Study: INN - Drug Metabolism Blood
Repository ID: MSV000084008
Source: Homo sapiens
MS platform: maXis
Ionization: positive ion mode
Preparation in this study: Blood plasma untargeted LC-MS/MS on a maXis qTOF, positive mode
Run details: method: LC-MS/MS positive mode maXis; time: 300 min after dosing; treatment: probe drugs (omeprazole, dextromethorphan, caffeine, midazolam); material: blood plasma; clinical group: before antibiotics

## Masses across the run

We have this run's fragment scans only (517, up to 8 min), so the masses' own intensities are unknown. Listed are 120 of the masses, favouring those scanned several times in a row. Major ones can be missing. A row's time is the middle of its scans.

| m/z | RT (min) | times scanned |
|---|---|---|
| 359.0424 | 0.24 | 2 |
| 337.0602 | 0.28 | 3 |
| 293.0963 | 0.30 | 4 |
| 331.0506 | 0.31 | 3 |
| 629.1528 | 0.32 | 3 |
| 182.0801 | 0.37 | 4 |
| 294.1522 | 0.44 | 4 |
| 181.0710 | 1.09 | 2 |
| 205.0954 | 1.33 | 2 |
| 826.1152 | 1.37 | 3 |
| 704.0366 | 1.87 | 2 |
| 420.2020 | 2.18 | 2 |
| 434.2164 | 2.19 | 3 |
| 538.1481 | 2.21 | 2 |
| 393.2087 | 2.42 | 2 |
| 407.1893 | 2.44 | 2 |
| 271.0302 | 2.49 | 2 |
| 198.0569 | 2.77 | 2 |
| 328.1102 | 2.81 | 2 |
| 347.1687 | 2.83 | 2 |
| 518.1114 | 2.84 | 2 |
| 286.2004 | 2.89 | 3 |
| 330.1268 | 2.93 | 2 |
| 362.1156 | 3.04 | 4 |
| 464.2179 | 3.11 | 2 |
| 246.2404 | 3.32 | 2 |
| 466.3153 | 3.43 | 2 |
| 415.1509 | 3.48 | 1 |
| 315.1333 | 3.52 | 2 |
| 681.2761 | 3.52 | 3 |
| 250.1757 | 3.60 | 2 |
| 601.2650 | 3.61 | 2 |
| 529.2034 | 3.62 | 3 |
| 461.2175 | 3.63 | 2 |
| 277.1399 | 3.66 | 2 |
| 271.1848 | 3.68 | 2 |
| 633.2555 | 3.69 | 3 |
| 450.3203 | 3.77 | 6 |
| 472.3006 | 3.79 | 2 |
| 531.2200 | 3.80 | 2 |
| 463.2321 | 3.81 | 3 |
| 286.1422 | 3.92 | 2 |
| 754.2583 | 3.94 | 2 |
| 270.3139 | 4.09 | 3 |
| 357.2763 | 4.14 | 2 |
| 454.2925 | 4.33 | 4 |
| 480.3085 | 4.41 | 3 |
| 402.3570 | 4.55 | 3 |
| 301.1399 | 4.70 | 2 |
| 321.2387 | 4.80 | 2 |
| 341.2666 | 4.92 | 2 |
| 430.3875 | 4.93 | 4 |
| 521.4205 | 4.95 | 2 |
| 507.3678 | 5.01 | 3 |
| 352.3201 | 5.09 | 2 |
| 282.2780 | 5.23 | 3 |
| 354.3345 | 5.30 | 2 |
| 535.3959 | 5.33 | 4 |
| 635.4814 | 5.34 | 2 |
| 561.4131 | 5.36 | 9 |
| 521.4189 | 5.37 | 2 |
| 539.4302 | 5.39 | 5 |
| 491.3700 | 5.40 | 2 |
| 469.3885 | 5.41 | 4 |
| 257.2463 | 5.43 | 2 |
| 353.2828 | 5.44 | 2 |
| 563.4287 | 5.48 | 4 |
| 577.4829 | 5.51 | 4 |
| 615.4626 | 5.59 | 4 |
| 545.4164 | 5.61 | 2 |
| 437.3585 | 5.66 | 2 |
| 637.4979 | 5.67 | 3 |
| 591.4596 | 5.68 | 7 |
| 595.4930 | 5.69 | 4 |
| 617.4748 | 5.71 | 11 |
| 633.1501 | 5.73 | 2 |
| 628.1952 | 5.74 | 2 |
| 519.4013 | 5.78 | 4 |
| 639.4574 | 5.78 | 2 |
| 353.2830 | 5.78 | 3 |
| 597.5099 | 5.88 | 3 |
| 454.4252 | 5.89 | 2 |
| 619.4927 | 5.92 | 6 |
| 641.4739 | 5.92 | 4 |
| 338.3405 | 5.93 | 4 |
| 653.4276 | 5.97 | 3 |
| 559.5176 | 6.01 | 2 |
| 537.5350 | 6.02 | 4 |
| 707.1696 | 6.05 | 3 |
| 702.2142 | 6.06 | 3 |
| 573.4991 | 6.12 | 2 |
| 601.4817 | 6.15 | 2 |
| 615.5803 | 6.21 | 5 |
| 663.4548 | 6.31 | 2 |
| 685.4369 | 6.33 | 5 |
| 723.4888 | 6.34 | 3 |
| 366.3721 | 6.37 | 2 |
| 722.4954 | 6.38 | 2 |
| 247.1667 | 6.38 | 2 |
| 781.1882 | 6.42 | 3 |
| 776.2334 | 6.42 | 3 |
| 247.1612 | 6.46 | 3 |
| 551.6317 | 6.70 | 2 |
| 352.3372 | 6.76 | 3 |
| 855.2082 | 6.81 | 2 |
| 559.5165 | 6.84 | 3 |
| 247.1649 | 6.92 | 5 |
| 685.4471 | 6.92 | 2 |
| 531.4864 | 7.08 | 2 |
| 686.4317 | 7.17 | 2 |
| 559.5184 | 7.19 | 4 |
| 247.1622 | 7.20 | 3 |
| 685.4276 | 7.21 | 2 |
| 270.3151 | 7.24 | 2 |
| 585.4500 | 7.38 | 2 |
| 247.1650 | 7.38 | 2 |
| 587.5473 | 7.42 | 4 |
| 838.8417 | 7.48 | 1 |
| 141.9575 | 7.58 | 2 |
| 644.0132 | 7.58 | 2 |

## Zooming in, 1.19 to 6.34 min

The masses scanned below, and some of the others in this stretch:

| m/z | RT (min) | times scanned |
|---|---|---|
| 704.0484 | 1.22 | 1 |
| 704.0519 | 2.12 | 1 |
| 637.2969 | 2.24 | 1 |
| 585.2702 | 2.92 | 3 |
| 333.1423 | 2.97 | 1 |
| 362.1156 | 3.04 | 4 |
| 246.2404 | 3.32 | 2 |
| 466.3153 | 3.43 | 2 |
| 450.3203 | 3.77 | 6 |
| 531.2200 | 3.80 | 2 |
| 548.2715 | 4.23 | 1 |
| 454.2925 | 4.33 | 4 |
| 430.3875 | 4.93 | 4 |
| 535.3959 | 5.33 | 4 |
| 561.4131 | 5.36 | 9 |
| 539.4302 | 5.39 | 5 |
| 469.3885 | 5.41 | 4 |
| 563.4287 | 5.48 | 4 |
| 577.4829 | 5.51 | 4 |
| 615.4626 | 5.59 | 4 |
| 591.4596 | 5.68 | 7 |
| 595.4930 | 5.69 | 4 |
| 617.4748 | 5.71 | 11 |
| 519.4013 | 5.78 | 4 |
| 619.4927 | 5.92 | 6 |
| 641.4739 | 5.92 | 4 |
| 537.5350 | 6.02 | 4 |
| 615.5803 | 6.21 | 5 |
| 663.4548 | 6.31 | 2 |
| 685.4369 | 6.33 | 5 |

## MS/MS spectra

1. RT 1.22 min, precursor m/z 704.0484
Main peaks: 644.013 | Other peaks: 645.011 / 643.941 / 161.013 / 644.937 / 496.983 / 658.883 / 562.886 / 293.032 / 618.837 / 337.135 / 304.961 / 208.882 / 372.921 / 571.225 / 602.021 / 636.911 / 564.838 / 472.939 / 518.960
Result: Level 4: C18H20F3N3O23 | [M+H]+.

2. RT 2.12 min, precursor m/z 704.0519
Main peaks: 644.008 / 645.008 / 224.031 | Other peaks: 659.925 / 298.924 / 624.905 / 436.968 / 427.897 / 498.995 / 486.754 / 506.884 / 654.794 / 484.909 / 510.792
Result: C18H21F3N3O23+ fits the precursor's mass; [M+H]+ of C18H20F3N3O23. Structure not assigned.

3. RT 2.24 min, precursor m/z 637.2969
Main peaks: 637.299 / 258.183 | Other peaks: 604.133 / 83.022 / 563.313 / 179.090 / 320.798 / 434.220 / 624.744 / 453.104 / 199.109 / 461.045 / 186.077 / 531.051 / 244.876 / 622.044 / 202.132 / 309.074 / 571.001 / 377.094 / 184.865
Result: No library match. No formula scored well. Mass differences fit C8H13NO5 to 434.220. By mass alone: 83.022 C3H3N2O+.

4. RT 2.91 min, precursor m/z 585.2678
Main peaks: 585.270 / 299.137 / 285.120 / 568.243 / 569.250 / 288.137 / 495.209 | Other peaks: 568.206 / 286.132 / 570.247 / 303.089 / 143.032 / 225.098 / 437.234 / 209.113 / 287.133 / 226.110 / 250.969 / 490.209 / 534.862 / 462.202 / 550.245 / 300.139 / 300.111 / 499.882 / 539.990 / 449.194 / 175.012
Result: Tentative composition C33H37N4O6+. A better scan would help confirm this.
Peak formulas, by exact mass:
  209.113: C7H17N2O5+
  225.098: C9H13N4O3+
  490.209: C31H28N3O3+
  568.243: C33H34N3O6+ (NH3 lost)
  585.270: C33H37N4O6+ precursor
Ranked candidates for C33H36N4O6 [M+H]+:
  C=CC1=C(C)C(=O)NC1=Cc1[nH]c(Cc2[nH]c(C=C3NC(=O)C(C)=C3C=C)c(C)c2CCC(=O)O)c(CCC(=O)O)c1C: 0.07
  C=C=c1c(C)c(O)[nH]c1=Cc1[nH]c(Cc2[nH]c(C=c3[nH]c(O)c(C)c3=C=C)c(C)c2CCC(=O)O)c(CCC(=O)O)c1C: 0.03
  C=Cc1c(O)[nH]c(=Cc2[nH]c(Cc3[nH]c(C=c4[nH]c(O)c(C=C)c4=C)c(C)c3CCC(=O)O)c(CCC(=O)O)c2C)c1=C: 0.03
  something else: 0.87

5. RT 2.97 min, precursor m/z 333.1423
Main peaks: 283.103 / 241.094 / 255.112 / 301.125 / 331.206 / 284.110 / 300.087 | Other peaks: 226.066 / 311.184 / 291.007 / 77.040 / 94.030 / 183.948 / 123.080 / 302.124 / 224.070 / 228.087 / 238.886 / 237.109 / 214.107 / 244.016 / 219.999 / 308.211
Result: The ion is C17H21N2O5+. A better scan would help confirm this. Some main peaks are unassigned, so the spectrum may be mixed.

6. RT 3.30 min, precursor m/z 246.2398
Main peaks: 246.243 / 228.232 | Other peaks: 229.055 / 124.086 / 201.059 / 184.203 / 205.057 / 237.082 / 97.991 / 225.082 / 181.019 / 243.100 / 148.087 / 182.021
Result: Tentative composition C14H32NO2+. A better scan would help confirm this.

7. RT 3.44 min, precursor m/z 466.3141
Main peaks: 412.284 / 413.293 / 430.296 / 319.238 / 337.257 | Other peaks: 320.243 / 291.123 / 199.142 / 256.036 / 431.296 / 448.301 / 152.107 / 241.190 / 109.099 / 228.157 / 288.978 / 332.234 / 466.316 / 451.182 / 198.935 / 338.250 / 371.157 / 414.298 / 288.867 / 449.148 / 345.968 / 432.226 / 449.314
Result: The ion is C26H44NO6+.
Peak formulas, by exact mass:
  109.099: C8H13+
  152.107: C9H14NO+
  228.157: C12H22NO3+
  319.238: C24H31+
  337.257: C17H37O6+
  338.250: C23H32NO+
  412.284: C26H38NO3+ (3 H2O lost)
  430.296: C26H40NO4+ (2 H2O lost)
  448.301: C26H42NO5+ (H2O lost)
  466.316: C26H44NO6+ precursor
Ranked candidates for C26H43NO6 [M+H]+:
  glycocholic acid, CC(CCC(=O)NCC(=O)O)C1CCC2C3C(O)CC4CC(O)CCC4(C)C3CC(O)C12C: 0.11
  glycohyocholic acid, CC(CCC(=O)NCC(=O)O)C1CCC2C3C(O)C(O)C4CC(O)CCC4(C)C3CCC12C: 0.08
  CC(CCC(=O)NCC(=O)O)C1CCC2C3(O)CCC4CC(O)CCC4(C)C3CC(O)C12C: 0.05
  CC(CCC(=O)NCC(=O)O)C1CCC2C3CC(O)C4(O)CC(O)CCC4(C)C3CCC12C: 0.03
  something else: 0.73

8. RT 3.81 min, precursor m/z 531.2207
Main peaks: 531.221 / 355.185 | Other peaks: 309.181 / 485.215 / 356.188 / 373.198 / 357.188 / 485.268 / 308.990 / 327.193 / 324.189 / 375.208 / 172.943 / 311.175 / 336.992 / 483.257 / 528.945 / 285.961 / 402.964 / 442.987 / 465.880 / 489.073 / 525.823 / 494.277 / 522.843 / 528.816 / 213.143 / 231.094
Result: The ion is C26H36NaO10+.
Peak formulas, by exact mass:
  309.181: C19H26NaO2+
  355.185: C20H28NaO4+
  485.215: C25H34NaO8+ (CH2O2 lost)
  531.221: C26H36NaO10+ precursor

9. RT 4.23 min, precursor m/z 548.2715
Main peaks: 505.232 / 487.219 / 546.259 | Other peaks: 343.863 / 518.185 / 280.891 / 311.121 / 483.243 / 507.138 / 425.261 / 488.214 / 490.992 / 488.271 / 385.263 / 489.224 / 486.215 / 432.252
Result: Tentative composition C27H44NNaO7P+. Another ion of the same compound would help confirm this.
Peak formulas, by exact mass:
  483.243: C23H41NaO7P+ (C4H3N lost)
  487.219: C25H37NaO6P+ (C2H7NO lost)
  488.214: C24H36NNaO6P+ (C3H8O lost)
  505.232: C25H39NaO7P+ (C2H5N lost)

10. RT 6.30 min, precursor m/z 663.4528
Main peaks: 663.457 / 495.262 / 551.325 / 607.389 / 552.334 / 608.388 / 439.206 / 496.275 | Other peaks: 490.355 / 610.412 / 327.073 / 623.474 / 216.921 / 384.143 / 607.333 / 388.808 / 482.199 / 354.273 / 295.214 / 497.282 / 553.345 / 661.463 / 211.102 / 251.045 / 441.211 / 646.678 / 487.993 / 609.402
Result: The ion is C42H64O4P+.
Peak formulas, by exact mass:
  251.045: C12H12O4P+
  439.206: C26H32O4P+
  495.262: C30H40O4P+
  497.282: C30H42O4P+
  551.325: C34H48O4P+
  553.345: C34H50O4P+
  607.389: C38H56O4P+ (C4H8 lost)
  609.402: C38H58O4P+ (C4H6 lost)
  663.457: C42H64O4P+ precursor

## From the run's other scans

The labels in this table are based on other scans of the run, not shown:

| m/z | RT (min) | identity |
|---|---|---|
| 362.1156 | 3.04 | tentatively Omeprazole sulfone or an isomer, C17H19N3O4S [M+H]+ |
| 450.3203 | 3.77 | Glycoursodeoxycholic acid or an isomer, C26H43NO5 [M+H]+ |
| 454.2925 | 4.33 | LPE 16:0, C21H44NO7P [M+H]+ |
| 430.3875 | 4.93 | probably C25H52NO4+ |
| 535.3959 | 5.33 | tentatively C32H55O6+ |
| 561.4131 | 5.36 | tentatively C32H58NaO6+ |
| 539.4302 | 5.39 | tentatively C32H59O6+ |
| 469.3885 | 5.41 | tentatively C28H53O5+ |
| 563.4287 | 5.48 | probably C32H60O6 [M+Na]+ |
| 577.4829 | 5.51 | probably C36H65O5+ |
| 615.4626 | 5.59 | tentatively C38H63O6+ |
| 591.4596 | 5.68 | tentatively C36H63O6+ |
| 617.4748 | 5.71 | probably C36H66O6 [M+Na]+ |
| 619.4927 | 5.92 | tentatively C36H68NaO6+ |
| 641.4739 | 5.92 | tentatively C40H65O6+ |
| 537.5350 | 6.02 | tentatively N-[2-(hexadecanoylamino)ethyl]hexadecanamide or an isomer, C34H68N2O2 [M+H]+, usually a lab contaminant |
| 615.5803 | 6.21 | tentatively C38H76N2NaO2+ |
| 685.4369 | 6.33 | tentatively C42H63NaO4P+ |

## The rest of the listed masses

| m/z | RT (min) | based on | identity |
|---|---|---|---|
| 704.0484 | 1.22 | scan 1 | probably C18H20F3N3O23 [M+H]+ |
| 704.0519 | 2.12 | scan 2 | probably C18H20F3N3O23 [M+H]+ |
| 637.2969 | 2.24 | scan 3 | unlabelled |
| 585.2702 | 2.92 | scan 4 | tentatively C33H37N4O6+ |
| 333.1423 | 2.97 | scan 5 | probably C17H21N2O5+ (the spectrum may be mixed) |
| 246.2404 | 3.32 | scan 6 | tentatively C14H32NO2+ |
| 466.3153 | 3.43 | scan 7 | C26H44NO6+ |
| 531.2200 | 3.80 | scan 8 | C26H36NaO10+ |
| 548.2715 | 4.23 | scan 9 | tentatively C27H44NNaO7P+ |
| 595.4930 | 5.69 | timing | probably [M+H]+ of the molecule that gives 617.4748 (C36H66O6) |
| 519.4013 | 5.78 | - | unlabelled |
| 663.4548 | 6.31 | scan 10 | C42H64O4P+ |

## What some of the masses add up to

- At 5.71 min, 2 masses probably come from one molecule, C36H66O6: 617.4748 [M+Na]+ and 595.4930 [M+H]+.